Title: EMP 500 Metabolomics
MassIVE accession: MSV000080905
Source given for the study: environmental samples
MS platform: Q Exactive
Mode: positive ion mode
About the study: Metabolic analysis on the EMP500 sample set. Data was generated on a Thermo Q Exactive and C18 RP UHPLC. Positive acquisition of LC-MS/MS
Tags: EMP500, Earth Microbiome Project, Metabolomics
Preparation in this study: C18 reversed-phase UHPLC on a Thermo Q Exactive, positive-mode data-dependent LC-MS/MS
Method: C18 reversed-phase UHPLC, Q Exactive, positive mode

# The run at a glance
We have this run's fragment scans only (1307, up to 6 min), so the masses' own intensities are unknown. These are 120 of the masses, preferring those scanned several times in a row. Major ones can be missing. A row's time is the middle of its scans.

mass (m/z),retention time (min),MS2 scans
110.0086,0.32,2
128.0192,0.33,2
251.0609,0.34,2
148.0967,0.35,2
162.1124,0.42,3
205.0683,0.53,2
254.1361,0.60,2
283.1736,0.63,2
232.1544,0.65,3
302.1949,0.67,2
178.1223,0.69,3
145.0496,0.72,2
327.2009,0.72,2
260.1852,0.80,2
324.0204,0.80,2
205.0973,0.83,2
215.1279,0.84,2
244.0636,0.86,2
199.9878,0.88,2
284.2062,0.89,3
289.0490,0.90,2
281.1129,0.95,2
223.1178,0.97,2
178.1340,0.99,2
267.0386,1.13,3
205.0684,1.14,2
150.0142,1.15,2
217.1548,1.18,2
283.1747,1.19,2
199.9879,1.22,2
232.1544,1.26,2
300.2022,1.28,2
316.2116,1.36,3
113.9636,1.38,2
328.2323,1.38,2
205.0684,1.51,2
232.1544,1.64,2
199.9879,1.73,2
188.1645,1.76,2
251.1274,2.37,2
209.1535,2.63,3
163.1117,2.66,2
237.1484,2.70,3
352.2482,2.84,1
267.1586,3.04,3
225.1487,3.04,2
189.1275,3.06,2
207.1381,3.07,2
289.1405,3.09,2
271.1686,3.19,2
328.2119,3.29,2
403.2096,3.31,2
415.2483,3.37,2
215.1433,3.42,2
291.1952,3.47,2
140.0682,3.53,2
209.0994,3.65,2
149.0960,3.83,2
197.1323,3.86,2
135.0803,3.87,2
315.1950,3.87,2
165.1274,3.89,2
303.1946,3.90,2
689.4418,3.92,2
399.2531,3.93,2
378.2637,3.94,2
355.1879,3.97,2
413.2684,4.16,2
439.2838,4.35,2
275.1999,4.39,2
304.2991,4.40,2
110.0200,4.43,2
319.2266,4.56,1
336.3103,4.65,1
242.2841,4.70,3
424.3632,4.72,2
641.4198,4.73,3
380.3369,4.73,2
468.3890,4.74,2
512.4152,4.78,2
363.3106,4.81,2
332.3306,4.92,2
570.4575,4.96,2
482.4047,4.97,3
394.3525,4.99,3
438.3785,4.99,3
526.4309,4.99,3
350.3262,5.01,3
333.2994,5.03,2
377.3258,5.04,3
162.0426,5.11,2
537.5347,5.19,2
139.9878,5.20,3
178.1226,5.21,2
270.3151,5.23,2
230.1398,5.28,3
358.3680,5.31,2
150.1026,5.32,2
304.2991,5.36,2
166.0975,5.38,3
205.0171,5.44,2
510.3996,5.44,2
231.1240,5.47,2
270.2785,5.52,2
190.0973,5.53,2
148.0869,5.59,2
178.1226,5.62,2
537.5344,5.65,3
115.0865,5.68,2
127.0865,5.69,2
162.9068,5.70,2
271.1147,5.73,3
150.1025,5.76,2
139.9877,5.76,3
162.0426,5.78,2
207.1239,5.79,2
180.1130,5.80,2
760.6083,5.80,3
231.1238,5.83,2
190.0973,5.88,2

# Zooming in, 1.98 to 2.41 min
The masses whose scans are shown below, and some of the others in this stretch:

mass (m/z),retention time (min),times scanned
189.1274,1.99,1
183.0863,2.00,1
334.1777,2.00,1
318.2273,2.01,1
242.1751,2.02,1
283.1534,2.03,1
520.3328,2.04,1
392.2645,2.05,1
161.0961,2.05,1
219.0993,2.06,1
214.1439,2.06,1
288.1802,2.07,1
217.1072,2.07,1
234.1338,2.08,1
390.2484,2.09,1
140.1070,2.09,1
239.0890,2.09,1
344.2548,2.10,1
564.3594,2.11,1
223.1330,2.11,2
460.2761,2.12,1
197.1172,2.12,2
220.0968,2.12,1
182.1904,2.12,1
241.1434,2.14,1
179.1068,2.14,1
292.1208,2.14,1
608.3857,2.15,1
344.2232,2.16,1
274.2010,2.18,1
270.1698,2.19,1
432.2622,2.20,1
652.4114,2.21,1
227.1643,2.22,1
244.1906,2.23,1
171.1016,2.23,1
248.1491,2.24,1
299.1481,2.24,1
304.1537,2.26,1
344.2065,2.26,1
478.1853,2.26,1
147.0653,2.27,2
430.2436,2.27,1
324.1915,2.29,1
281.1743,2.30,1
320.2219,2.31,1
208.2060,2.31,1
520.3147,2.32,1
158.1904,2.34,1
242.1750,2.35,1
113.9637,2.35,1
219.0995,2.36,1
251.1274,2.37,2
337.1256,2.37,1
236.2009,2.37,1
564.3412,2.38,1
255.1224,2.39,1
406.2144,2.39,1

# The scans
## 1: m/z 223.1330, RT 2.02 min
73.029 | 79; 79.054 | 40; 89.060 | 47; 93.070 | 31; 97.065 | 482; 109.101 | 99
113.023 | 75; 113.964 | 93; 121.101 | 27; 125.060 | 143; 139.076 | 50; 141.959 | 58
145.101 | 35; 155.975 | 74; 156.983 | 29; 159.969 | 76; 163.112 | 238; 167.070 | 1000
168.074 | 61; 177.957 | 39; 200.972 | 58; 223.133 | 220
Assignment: Ion C13H19O3+, likely [M+H]+ of C13H18O3; structure open. Estimated probability 0.73.
Peak formulas, by exact mass:
  m/z 73.029 C3H5O2+
  m/z 97.065 C6H9O+
  m/z 109.101 C8H13+
  m/z 113.023 C5H5O3+
  m/z 125.060 C7H9O2+ (loss of C6H10O)
  m/z 139.076 C8H11O2+ (loss of C5H8O)
  m/z 163.112 C11H15O+ (loss of C2H4O2)
  m/z 167.070 C9H11O3+ (loss of C4H8)
  m/z 223.133 precursor

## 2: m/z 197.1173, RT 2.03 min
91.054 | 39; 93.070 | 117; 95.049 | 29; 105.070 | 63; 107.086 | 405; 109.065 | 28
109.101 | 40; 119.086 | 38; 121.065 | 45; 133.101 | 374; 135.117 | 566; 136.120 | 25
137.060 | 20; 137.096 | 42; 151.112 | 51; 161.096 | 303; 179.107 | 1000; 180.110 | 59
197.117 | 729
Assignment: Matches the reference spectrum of Loliolide. Formula C11H16O3, ion [M+H]+, structure C1C(O)CC2(C)OC(=O)C=C2C1(C)C. (Organoheterocyclic compounds / Benzofurans).
Peak formulas, by exact mass:
  m/z 91.054 C7H7+
  m/z 93.070 C7H9+
  m/z 95.049 C6H7O+
  m/z 105.070 C8H9+ (loss of C3H8O3)
  m/z 107.086 C8H11+ (loss of C3H6O3)
  m/z 109.065 C7H9O+ (loss of C4H8O2)
  m/z 109.101 C8H13+ (loss of C3H4O3)
  m/z 119.086 C9H11+ (loss of C2H6O3)
  m/z 121.065 C8H9O+ (loss of C3H8O2)
  m/z 133.101 C10H13+ (loss of CH2O2 + H2O)
  m/z 135.117 C10H15+ (loss of CH2O3)
  m/z 137.060 C8H9O2+ (loss of C3H8O)
  m/z 137.096 C9H13O+ (loss of C2H4O2)
  m/z 151.112 C10H15O+ (loss of CH2O2)
  m/z 161.096 C11H13O+ (loss of 2 H2O)
  m/z 179.107 C11H15O2+ (loss of H2O)
  m/z 197.117 precursor

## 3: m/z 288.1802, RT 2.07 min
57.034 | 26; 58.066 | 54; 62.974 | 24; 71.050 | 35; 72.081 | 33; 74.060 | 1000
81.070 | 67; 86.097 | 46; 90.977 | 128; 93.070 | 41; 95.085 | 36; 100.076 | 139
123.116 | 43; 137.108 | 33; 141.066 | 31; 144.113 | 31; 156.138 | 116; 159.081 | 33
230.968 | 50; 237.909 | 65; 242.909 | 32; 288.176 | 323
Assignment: Ion C14H26NO5+, likely [M+H]+ of C14H25NO5; structure open. Estimated probability 0.95.
Peak formulas, by exact mass:
  m/z 58.066 C3H8N+
  m/z 74.060 C3H8NO+
  m/z 81.070 C6H9+
  m/z 86.097 C5H12N+
  m/z 93.070 C7H9+
  m/z 100.076 C5H10NO+
  m/z 123.116 C9H15+
  m/z 156.138 C9H18NO+
Candidates for C14H25NO5 [M+H]+, with the chance of each:
  COC(=O)CCC(=O)OC1CC(C)(C)N(O)C(C)(C)C1, p=0.16
  CC1(C)CC(OC(=O)CCCC(=O)O)CC(C)(C)N1O (in silico), p=0.11
  CC(CC(=O)O)C(=O)OC1CC(C)(C)N(O)C(C)(C)C1, p=0.04
  other, p=0.69

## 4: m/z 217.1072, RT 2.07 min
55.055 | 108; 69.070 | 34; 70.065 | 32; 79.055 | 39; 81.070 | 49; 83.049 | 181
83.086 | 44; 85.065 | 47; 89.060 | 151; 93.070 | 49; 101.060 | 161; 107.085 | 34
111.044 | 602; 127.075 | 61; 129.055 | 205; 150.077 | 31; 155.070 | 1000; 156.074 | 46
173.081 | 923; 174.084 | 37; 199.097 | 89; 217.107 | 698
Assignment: Ion formula C10H17O5+; adduct and structure open. Estimated probability 0.99.
Peak formulas, by exact mass:
  m/z 55.055 C4H7+
  m/z 81.070 C6H9+
  m/z 83.049 C5H7O+
  m/z 83.086 C6H11+
  m/z 85.065 C5H9O+
  m/z 89.060 C4H9O2+
  m/z 93.070 C7H9+
  m/z 101.060 C5H9O2+
  m/z 111.044 C6H7O2+
  m/z 127.075 C7H11O2+ (loss of C3H6O3)
  m/z 129.055 C6H9O3+ (loss of C4H8O2)
  m/z 155.070 C8H11O3+ (loss of C2H6O2)
  m/z 173.081 C8H13O4+ (loss of C2H4O)
  m/z 199.097 C10H15O4+ (loss of H2O)
  m/z 217.107 precursor

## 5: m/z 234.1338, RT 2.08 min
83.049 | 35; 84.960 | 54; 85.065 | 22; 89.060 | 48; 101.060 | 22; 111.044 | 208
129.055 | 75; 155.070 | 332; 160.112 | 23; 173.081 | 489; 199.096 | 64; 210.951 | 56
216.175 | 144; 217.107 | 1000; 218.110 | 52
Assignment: Ion formula C10H20NO5+; adduct and structure open. Estimated probability 1.00.
Peak formulas, by exact mass:
  m/z 89.060 C4H9O2+
  m/z 111.044 C6H7O2+
  m/z 129.055 C6H9O3+
  m/z 155.070 C8H11O3+
  m/z 173.081 C8H13O4+ (loss of C2H7NO)
  m/z 199.096 C10H15O4+ (loss of H2O + NH3)
  m/z 217.107 C10H17O5+ (loss of NH3)

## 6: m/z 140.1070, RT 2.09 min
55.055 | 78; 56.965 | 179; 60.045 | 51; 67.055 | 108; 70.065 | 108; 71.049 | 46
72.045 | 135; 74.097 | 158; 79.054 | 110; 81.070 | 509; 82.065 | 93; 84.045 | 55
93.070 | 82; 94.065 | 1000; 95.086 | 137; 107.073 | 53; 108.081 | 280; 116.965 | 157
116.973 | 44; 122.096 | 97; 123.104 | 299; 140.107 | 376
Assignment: Ion formula C8H14NO+; adduct and structure open. Estimated probability 0.98.
Peak formulas, by exact mass:
  m/z 55.055 C4H7+ (loss of C4H7NO)
  m/z 60.045 C2H6NO+ (loss of C6H8)
  m/z 67.055 C5H7+ (loss of C3H7NO)
  m/z 70.065 C4H8N+ (loss of C4H6O)
  m/z 71.049 C4H7O+ (loss of C4H7N)
  m/z 72.045 C3H6NO+ (loss of C5H8)
  m/z 74.097 C4H12N+ (loss of C4H2O)
  m/z 79.054 C6H7+ (loss of C2H7NO)
  m/z 81.070 C6H9+ (loss of C2H5NO)
  m/z 82.065 C5H8N+ (loss of C3H6O)
  m/z 84.045 C4H6NO+ (loss of C4H8)
  m/z 93.070 C7H9+ (loss of CH5NO)
  m/z 94.065 C6H8N+ (loss of C2H6O)
  m/z 95.086 C7H11+ (loss of CH3NO)
  m/z 108.081 C7H10N+ (loss of CH4O)
  m/z 122.096 C8H12N+ (loss of H2O)
  m/z 140.107 precursor

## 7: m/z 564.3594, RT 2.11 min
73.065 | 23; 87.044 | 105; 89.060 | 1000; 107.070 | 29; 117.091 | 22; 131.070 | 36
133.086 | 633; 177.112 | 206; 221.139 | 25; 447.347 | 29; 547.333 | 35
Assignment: [M+NH4]+, C24H50O13, OCCOCCOCCOCCOCCOCCOCCOCCOCCOCCOCCOCCO, dodecaethylene glycol [level 2]. Class: Organic oxygen compounds / Organooxygen compounds.
Peak formulas, by exact mass:
  m/z 73.065 C4H9O+
  m/z 87.044 C4H7O2+
  m/z 89.060 C4H9O2+ (*CCOCCO)
  m/z 117.091 C6H13O2+
  m/z 131.070 C6H11O3+
  m/z 133.086 C6H13O3+ (*CCOCCOCCO)
  m/z 177.112 C8H17O4+ (*CCOCCOCCOCCO)
  m/z 221.139 C10H21O5+ (*CCOCCOCCOCCOCCO)
  m/z 547.333 C24H51O13+ (loss of NH3)

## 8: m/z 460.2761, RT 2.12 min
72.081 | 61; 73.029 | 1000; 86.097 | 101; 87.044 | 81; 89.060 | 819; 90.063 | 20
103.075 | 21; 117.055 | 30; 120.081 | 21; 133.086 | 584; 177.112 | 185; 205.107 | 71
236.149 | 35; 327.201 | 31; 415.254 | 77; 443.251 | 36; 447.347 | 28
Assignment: Ion C19H42NO11+, likely [M+NH4]+ of C19H38O11; structure open. Estimated probability 0.96. Class: Carboxylic acids and derivatives.
Peak formulas, by exact mass:
  m/z 73.029 C3H5O2+
  m/z 87.044 C4H7O2+
  m/z 89.060 C4H9O2+
  m/z 133.086 C6H13O3+
  m/z 177.112 C8H17O4+
  m/z 205.107 C9H17O5+
  m/z 415.254 C18H39O10+ (loss of CH3NO)
Candidates for C19H38O11 [M+NH4]+, with the chance of each:
  O=COCCOCCOCCOCCOCCOCCOCCOCCOCCO (in silico), p=0.21
  other, p=0.79

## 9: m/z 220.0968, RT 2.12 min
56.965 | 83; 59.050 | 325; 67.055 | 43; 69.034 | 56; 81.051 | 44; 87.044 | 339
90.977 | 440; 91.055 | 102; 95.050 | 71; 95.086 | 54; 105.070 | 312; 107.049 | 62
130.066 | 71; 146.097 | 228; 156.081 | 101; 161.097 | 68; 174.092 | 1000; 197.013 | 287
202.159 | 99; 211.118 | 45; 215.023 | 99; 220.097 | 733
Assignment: Ion formula C12H14NO3+; adduct and structure open. Estimated probability 1.00.
Peak formulas, by exact mass:
  m/z 59.050 C3H7O+
  m/z 67.055 C5H7+
  m/z 69.034 C4H5O+
  m/z 87.044 C4H7O2+
  m/z 91.055 C7H7+
  m/z 95.050 C6H7O+
  m/z 95.086 C7H11+
  m/z 105.070 C8H9+
  m/z 107.049 C7H7O+
  m/z 130.066 C9H8N+ (loss of C3H6O3)
  m/z 146.097 C10H12N+ (loss of C2H2O3)
  m/z 156.081 C11H10N+ (loss of CH2O2 + H2O)
  m/z 161.097 C11H13O+ (loss of CHNO2)
  m/z 174.092 C11H12NO+ (loss of CH2O2)
  m/z 220.097 precursor

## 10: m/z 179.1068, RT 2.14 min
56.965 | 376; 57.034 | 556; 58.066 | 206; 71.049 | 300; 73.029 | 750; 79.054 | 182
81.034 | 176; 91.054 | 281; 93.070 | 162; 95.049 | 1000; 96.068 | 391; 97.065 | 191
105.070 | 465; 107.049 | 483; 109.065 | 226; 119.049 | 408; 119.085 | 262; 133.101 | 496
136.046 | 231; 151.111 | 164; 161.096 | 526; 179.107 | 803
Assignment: Ion formula C11H15O2+; adduct and structure open. Estimated probability 1.00.
Peak formulas, by exact mass:
  m/z 57.034 C3H5O+
  m/z 71.049 C4H7O+
  m/z 73.029 C3H5O2+
  m/z 79.054 C6H7+
  m/z 81.034 C5H5O+ (loss of C6H10O)
  m/z 91.054 C7H7+ (loss of C4H8O2)
  m/z 93.070 C7H9+ (loss of C4H6O2)
  m/z 95.049 C6H7O+ (loss of C5H8O)
  m/z 97.065 C6H9O+ (loss of C5H6O)
  m/z 105.070 C8H9+ (loss of C3H6O2)
  m/z 107.049 C7H7O+ (loss of C4H8O)
  m/z 109.065 C7H9O+ (loss of C4H6O)
  m/z 119.049 C8H7O+ (loss of C3H8O)
  m/z 119.085 C9H11+ (loss of C2H4O2)
  m/z 133.101 C10H13+ (loss of CH2O2)
  m/z 151.111 C10H15O+ (loss of CO)
  m/z 161.096 C11H13O+ (loss of H2O)
  m/z 179.107 precursor

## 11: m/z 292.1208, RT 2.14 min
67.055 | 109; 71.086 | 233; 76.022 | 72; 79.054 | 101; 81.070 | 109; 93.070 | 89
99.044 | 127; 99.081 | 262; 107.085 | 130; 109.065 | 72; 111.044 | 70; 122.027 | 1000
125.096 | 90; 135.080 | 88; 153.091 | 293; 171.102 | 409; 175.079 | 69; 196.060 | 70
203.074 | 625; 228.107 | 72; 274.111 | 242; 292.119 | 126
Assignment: Ion C12H22NO5S+, likely [M+H]+ of C12H21NO5S; structure open. Estimated probability 0.95. Class: Carboxylic acids and derivatives.
Peak formulas, by exact mass:
  m/z 67.055 C5H7+
  m/z 71.086 C5H11+
  m/z 76.022 C2H6NS+
  m/z 79.054 C6H7+
  m/z 81.070 C6H9+
  m/z 93.070 C7H9+
  m/z 99.044 C5H7O2+
  m/z 99.081 C6H11O+
  m/z 107.085 C8H11+
  m/z 109.065 C7H9O+
  m/z 111.044 C6H7O2+
  m/z 122.027 C3H8NO2S+
  m/z 125.096 C8H13O+
  m/z 135.080 C9H11O+
  m/z 153.091 C9H13O2+
  m/z 171.102 C9H15O3+
  m/z 175.079 C8H15O2S+
  m/z 196.060 C9H10NO4+
  m/z 203.074 C9H15O3S+ (loss of C3H7NO2)
  m/z 274.111 C12H20NO4S+ (loss of H2O)
  m/z 292.119 precursor

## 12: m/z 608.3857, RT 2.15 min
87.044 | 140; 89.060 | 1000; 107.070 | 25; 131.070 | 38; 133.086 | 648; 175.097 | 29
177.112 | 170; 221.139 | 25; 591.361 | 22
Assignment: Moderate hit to HO-PEG13-OH, OCCOCCOCCOCCOCCOCCOCCOCCOCCOCCOCCOCCOCCO; C26H54O14 as [M+NH4]+. The formula is firmer than the structure.
Peak formulas, by exact mass:
  m/z 87.044 C4H7O2+
  m/z 89.060 C4H9O2+
  m/z 133.086 C6H13O3+
  m/z 177.112 C8H17O4+
  m/z 221.139 C10H21O5+

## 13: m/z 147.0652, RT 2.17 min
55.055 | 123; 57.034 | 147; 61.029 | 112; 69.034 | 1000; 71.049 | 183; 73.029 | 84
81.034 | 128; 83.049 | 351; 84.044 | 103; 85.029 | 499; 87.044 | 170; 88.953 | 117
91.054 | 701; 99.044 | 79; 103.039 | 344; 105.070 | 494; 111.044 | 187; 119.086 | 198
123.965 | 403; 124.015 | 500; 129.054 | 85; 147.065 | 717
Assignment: Ion formula C6H11O4+; adduct and structure open. Estimated probability 1.00.
Peak formulas, by exact mass:
  m/z 55.055 C4H7+ (loss of C2H4O4)
  m/z 57.034 C3H5O+ (loss of C3H6O3)
  m/z 61.029 C2H5O2+ (loss of C4H6O2)
  m/z 69.034 C4H5O+ (loss of C2H6O3)
  m/z 71.049 C4H7O+ (loss of C2H4O3)
  m/z 73.029 C3H5O2+ (loss of C3H6O2)
  m/z 81.034 C5H5O+
  m/z 83.049 C5H7O+ (loss of CH2O2 + H2O)
  m/z 85.029 C4H5O2+ (loss of C2H6O2)
  m/z 87.044 C4H7O2+ (loss of C2H4O2)
  m/z 99.044 C5H7O2+ (loss of CH4O2)
  m/z 103.039 C4H7O3+ (loss of C2H4O)
  m/z 111.044 C6H7O2+ (loss of 2 H2O)
  m/z 129.054 C6H9O3+ (loss of H2O)
  m/z 147.065 precursor
Candidates, with the chance of each:
  Isosorbide, OC1COC2C(O)COC12 as [M+H]+, p=0.21
  1,5-anhydro-glucitol, OCC1OCC(O)C(O)C1O as [M+H-H2O]+, p=0.08
  Arabino-2-deoxyhexose, OCC1OC(O)CC(O)C1O as [M+H-H2O]+, p=0.07
  2-[(1R)-1,2-dihydroxyethyl]oxolane-3,4-diol, OCC(O)C1OCC(O)C1O as [M+H-H2O]+, p=0.05
  5-[(1R)-1,2-dihydroxyethyl]oxolane-2,4-diol, OCC(O)C1OC(O)CC1O as [M+H-H2O]+, p=0.03
  other, p=0.56

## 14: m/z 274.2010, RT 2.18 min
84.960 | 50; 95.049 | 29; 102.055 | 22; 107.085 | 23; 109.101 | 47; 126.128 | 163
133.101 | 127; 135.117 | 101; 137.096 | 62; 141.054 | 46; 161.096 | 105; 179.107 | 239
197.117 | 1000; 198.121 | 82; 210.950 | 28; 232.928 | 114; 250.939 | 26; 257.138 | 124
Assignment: Ion formula C14H28NO4+; adduct and structure open. Estimated probability 0.95.
Peak formulas, by exact mass:
  m/z 109.101 C8H13+
  m/z 126.128 C8H16N+
  m/z 133.101 C10H13+
  m/z 135.117 C10H15+
  m/z 137.096 C9H13O+
  m/z 141.054 C7H9O3+
  m/z 161.096 C11H13O+
  m/z 179.107 C11H15O2+
  m/z 197.117 C11H17O3+

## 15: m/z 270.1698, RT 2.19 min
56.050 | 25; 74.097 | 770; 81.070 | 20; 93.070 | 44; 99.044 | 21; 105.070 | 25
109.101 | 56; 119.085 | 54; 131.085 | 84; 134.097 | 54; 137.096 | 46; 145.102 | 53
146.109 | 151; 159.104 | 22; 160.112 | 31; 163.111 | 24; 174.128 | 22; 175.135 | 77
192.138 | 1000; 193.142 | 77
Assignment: Ion formula probably C14H24NO4+. Estimated probability 0.83.
Peak formulas, by exact mass:
  m/z 74.097 C4H12N+
  m/z 93.070 C7H9+
  m/z 109.101 C8H13+
  m/z 119.085 C9H11+
  m/z 131.085 C10H11+
  m/z 134.097 C9H12N+
  m/z 137.096 C9H13O+
  m/z 145.102 C11H13+
  m/z 146.109 C11H14+•
  m/z 192.138 C12H18NO+ (loss of C2H6O3)

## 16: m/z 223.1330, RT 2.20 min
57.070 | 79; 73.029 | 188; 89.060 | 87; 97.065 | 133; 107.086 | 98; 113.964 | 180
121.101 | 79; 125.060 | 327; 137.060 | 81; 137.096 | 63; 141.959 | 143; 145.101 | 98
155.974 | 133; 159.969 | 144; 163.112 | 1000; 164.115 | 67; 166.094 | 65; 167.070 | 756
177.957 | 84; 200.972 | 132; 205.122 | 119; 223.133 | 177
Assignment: Ion formula C13H19O3+; adduct and structure open. Possibly formed in the source. Estimated probability 0.99.
Peak formulas, by exact mass:
  m/z 57.070 C4H9+
  m/z 73.029 C3H5O2+
  m/z 97.065 C6H9O+
  m/z 107.086 C8H11+
  m/z 121.101 C9H13+
  m/z 125.060 C7H9O2+ (loss of C6H10O)
  m/z 137.060 C8H9O2+ (loss of C5H10O)
  m/z 137.096 C9H13O+ (loss of C4H6O2)
  m/z 145.101 C11H13+ (loss of C2H6O3)
  m/z 163.112 C11H15O+ (loss of C2H4O2)
  m/z 167.070 C9H11O3+ (loss of C4H8)
  m/z 205.122 C13H17O2+ (loss of H2O)
  m/z 223.133 precursor

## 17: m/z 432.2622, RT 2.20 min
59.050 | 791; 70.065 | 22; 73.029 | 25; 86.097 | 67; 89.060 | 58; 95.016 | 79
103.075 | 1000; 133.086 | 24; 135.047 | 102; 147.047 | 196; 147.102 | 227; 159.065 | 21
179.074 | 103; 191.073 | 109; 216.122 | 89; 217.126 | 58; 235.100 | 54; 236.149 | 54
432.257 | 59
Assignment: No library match. Formula: undetermined. Small ions: 147.102 C7H15O3+, 103.075 C5H11O2+, 89.060 C4H9O2+, 86.097 C5H12N+, 59.050 C3H7O+.

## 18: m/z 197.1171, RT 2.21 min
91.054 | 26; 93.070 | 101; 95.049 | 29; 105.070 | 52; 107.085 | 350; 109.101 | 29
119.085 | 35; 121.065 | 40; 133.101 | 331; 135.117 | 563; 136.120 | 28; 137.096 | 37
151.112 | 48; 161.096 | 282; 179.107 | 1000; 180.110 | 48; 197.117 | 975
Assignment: [M+H]+, C11H16O3, CC1(C)CC(O)CC2(C)OC(=O)C=C12, Loliolide [level 2]. Class: Organoheterocyclic compounds / Benzofurans.
Peak formulas, by exact mass:
  m/z 91.054 C7H7+
  m/z 93.070 C7H9+
  m/z 95.049 C6H7O+
  m/z 105.070 C8H9+ (loss of C3H8O3)
  m/z 107.085 C8H11+ (loss of C3H6O3)
  m/z 109.101 C8H13+ (loss of C3H4O3)
  m/z 119.085 C9H11+ (loss of C2H6O3)
  m/z 121.065 C8H9O+ (loss of C3H8O2)
  m/z 133.101 C10H13+ (loss of CH2O2 + H2O)
  m/z 135.117 C10H15+ (loss of CH2O3)
  m/z 137.096 C9H13O+ (loss of C2H4O2)
  m/z 151.112 C10H15O+ (loss of CH2O2)
  m/z 161.096 C11H13O+ (loss of 2 H2O)
  m/z 179.107 C11H15O2+ (loss of H2O)
  m/z 197.117 precursor

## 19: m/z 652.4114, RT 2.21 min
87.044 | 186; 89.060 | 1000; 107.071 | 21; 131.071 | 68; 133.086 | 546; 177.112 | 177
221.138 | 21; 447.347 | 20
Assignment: C28H58O15, [M+NH4]+: HO-PEG14-OH or an isomer (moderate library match). O(CCOCCOCCO)CCOCCOCCOCCOCCOCCOCCOCCOCCOCCOCCO.
Peak formulas, by exact mass:
  m/z 87.044 C4H7O2+
  m/z 89.060 C4H9O2+
  m/z 131.071 C6H11O3+
  m/z 133.086 C6H13O3+
  m/z 177.112 C8H17O4+
  m/z 221.138 C10H21O5+

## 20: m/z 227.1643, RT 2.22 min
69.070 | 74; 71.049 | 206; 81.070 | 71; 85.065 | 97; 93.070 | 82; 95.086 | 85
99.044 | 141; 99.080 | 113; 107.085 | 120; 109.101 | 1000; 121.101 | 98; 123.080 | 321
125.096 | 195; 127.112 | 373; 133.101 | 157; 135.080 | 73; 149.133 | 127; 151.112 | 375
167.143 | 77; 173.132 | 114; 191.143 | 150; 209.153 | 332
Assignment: Ion C13H23O3+, likely [M+H]+ of C13H22O3; structure open. Estimated probability 0.89.
Peak formulas, by exact mass:
  m/z 69.070 C5H9+
  m/z 71.049 C4H7O+
  m/z 81.070 C6H9+
  m/z 85.065 C5H9O+
  m/z 93.070 C7H9+
  m/z 95.086 C7H11+
  m/z 99.044 C5H7O2+
  m/z 99.080 C6H11O+
  m/z 107.085 C8H11+
  m/z 109.101 C8H13+
  m/z 121.101 C9H13+
  m/z 123.080 C8H11O+
  m/z 125.096 C8H13O+
  m/z 127.112 C8H15O+
  m/z 133.101 C10H13+
  m/z 149.133 C11H17+ (loss of C2H6O3)
  m/z 151.112 C10H15O+ (loss of C3H8O2)
  m/z 167.143 C11H19O+ (loss of C2H4O2)
  m/z 173.132 C13H17+ (loss of 3 H2O)
  m/z 191.143 C13H19O+ (loss of 2 H2O)
  m/z 209.153 C13H21O2+ (loss of H2O)
Candidates for C13H22O3 [M+H]+, with the chance of each:
  6,6-dimethyl-2,5,10-undecanetrione, CC(=O)CCCC(C)(C)C(=O)CCC(C)=O, p=0.19
  other, p=0.81

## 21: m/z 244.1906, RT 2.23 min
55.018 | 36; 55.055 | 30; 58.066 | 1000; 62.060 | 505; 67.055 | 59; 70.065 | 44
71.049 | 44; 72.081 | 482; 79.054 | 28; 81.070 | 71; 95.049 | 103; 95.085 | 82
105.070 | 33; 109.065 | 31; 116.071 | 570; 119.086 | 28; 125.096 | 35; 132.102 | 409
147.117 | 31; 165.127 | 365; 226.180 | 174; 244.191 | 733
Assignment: Ion formula C13H26NO3+; adduct and structure open. Estimated probability 1.00.
Peak formulas, by exact mass:
  m/z 58.066 C3H8N+
  m/z 62.060 C2H8NO+
  m/z 67.055 C5H7+
  m/z 70.065 C4H8N+
  m/z 71.049 C4H7O+
  m/z 72.081 C4H10N+
  m/z 81.070 C6H9+
  m/z 95.049 C6H7O+
  m/z 95.085 C7H11+
  m/z 116.071 C5H10NO2+
  m/z 132.102 C6H14NO2+
  m/z 165.127 C11H17O+
  m/z 226.180 C13H24NO2+ (loss of H2O)
  m/z 244.191 precursor

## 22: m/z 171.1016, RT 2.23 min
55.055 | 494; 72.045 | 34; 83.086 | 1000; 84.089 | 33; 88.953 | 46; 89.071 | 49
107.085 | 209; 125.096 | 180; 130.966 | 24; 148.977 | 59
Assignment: Ion formula C9H15O3+; adduct and structure open. Estimated probability 1.00.
Peak formulas, by exact mass:
  m/z 55.055 C4H7+
  m/z 83.086 C6H11+ (loss of C3H4O3)
  m/z 107.085 C8H11+ (loss of CH2O2 + H2O)
  m/z 125.096 C8H13O+ (loss of CH2O2)

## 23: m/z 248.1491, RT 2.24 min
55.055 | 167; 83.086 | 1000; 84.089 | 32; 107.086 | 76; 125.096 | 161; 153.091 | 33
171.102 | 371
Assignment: Ion C11H22NO5+, likely [M+NH4]+ of C11H18O5; structure open. Estimated probability 0.90.
Peak formulas, by exact mass:
  m/z 55.055 C4H7+
  m/z 83.086 C6H11+
  m/z 107.086 C8H11+
  m/z 125.096 C8H13O+
  m/z 171.102 C9H15O3+ (loss of C2H7NO2)

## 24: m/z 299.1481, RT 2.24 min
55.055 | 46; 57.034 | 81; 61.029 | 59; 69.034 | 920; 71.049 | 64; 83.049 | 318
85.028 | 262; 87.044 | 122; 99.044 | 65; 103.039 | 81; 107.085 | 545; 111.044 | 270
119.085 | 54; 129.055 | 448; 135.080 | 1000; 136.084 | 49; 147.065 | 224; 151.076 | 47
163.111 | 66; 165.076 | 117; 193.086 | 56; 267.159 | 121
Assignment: Ion C15H23O6+, likely [M+H]+ of C15H22O6; structure open. Estimated probability 0.98.
Peak formulas, by exact mass:
  m/z 55.055 C4H7+
  m/z 57.034 C3H5O+
  m/z 61.029 C2H5O2+
  m/z 69.034 C4H5O+
  m/z 71.049 C4H7O+
  m/z 83.049 C5H7O+
  m/z 85.028 C4H5O2+
  m/z 87.044 C4H7O2+
  m/z 99.044 C5H7O2+
  m/z 103.039 C4H7O3+
  m/z 107.085 C8H11+
  m/z 111.044 C6H7O2+
  m/z 119.085 C9H11+
  m/z 129.055 C6H9O3+
  m/z 135.080 C9H11O+
  m/z 147.065 C6H11O4+
  m/z 151.076 C9H11O2+
  m/z 163.111 C11H15O+
  m/z 165.076 C6H13O5+
  m/z 193.086 C11H13O3+
Candidates for C15H22O6 [M+H]+, with the chance of each:
  Cc1ccc(C2OCC(O)C(C(O)C(O)CO)O2)cc1C, p=0.14
  Cc1ccc(C2OC(CO)C(O)C(C(O)CO)O2)cc1C, p=0.11
  Cc1ccc(C2OCC(O)C(C(O)C(O)CO)O2)c(C)c1, p=0.05
  other, p=0.70

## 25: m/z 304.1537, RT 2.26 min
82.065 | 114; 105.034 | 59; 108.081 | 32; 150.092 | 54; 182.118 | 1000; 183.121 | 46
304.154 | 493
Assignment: Neutral formula C17H21NO4 ([M+H]+); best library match Cocaine, SMILES COC(=O)C1C(OC(=O)c2ccccc2)CC2CCC1N2C. Compound class: Benzene and substituted derivatives.
Peak formulas, by exact mass:
  m/z 82.065 C5H8N+
  m/z 105.034 C7H5O+ benzoyl
  m/z 108.081 C7H10N+
  m/z 150.092 C9H12NO+
  m/z 182.118 C10H16NO2+ (*C1CC2CCC(C1C(=O)OC)N2C)
  m/z 304.154 precursor

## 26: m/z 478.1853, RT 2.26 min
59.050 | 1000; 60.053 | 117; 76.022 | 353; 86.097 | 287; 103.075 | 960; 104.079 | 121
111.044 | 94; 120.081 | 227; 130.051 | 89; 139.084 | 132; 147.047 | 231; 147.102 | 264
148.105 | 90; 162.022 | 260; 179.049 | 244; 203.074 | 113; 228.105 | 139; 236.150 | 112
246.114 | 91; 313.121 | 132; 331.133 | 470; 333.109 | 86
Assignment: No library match. Ranked ion formulas (unconfirmed): C19H32N3O9S+, score 0.38. Small ions: 147.102 C7H15O3+, 120.081 C8H10N+, 103.075 C5H11O2+, 86.097 C5H12N+, 59.050 C3H7O+.

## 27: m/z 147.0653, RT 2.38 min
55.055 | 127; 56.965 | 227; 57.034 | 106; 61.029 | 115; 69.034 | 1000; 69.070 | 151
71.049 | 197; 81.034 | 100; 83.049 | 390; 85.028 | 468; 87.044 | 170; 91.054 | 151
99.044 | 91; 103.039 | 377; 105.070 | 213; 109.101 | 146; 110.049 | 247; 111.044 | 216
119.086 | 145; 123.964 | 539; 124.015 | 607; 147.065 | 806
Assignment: Ion formula C6H11O4+; adduct and structure open. Estimated probability 1.00.
Peak formulas, by exact mass:
  m/z 55.055 C4H7+ (loss of C2H4O4)
  m/z 57.034 C3H5O+ (loss of C3H6O3)
  m/z 61.029 C2H5O2+ (loss of C4H6O2)
  m/z 69.034 C4H5O+ (loss of C2H6O3)
  m/z 69.070 C5H9+ (loss of CH2O4)
  m/z 71.049 C4H7O+ (loss of C2H4O3)
  m/z 81.034 C5H5O+
  m/z 83.049 C5H7O+ (loss of CH2O2 + H2O)
  m/z 85.028 C4H5O2+ (loss of C2H6O2)
  m/z 87.044 C4H7O2+ (loss of C2H4O2)
  m/z 99.044 C5H7O2+ (loss of CH4O2)
  m/z 103.039 C4H7O3+ (loss of C2H4O)
  m/z 111.044 C6H7O2+ (loss of 2 H2O)
  m/z 147.065 precursor
Candidates, with the chance of each:
  Isosorbide, OC1COC2C(O)COC12 as [M+H]+, p=0.21
  1,5-anhydro-glucitol, OCC1OCC(O)C(O)C1O as [M+H-H2O]+, p=0.08
  Arabino-2-deoxyhexose, OCC1OC(O)CC(O)C1O as [M+H-H2O]+, p=0.07
  2-[(1R)-1,2-dihydroxyethyl]oxolane-3,4-diol, OCC(O)C1OCC(O)C1O as [M+H-H2O]+, p=0.05
  5-[(1R)-1,2-dihydroxyethyl]oxolane-2,4-diol, OCC(O)C1OC(O)CC1O as [M+H-H2O]+, p=0.03
  other, p=0.56

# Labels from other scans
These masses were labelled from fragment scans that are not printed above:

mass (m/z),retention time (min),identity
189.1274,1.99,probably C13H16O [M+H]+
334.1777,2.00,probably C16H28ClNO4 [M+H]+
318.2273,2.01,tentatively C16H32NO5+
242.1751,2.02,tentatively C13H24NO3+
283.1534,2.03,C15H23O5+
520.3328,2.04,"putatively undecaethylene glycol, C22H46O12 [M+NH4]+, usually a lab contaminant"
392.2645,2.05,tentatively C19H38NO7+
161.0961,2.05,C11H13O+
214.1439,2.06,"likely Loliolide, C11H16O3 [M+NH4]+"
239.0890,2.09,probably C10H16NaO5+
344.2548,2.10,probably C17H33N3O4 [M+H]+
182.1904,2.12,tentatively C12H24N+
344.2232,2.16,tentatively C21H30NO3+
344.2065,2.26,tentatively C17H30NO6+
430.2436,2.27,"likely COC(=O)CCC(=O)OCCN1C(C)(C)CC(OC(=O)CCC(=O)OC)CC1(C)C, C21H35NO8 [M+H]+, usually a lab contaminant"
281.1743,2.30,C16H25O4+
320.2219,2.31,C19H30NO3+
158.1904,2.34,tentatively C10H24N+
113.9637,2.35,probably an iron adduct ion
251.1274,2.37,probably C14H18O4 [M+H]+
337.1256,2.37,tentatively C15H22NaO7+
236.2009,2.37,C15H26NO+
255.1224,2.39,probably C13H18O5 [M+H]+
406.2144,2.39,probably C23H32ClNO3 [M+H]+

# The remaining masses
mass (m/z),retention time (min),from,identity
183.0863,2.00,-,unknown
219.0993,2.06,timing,probably [M+Na]+ of the molecule that gives 214.1439 (likely Loliolide)
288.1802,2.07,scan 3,probably C14H25NO5 [M+H]+
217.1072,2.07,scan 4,C10H17O5+
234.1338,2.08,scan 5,C10H20NO5+
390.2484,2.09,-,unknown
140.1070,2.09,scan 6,C8H14NO+
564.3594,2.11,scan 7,"putatively dodecaethylene glycol, C24H50O13 [M+NH4]+, usually a lab contaminant"
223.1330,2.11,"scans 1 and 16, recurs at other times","probably C13H18O3 [M+H]+ (perhaps background, or a peak's tail)"
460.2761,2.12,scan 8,probably C19H38O11 [M+NH4]+
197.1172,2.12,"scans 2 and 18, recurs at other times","putatively Loliolide, C11H16O3 [M+H]+ (perhaps background, or a peak's tail)"
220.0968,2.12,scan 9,C12H14NO3+
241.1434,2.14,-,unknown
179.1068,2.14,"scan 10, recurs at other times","C11H15O2+ (perhaps background, or a peak's tail)"
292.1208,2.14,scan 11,probably C12H21NO5S [M+H]+
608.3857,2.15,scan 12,"tentatively HO-PEG13-OH or an isomer, C26H54O14 [M+NH4]+, usually a lab contaminant"
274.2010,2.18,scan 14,C14H28NO4+
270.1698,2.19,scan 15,tentatively C14H24NO4+
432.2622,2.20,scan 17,unknown
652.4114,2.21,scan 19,"tentatively HO-PEG14-OH or an isomer, C28H58O15 [M+NH4]+, usually a lab contaminant"
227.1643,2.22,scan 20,probably C13H22O3 [M+H]+
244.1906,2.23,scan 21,C13H26NO3+
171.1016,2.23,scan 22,C9H15O3+
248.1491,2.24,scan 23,probably C11H18O5 [M+NH4]+
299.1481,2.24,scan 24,probably C15H22O6 [M+H]+
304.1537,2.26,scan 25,"putatively Cocaine, C17H21NO4 [M+H]+"
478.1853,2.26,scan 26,unknown
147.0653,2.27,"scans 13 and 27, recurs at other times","C6H11O4+ (perhaps background, or a peak's tail)"
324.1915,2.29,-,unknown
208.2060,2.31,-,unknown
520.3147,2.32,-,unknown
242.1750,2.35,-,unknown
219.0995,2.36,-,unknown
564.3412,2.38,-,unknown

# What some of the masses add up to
- At 2.06 min, 2 masses probably come from one molecule, likely Loliolide (C11H16O3): 214.1439 [M+NH4]+ and 219.0993 [M+Na]+.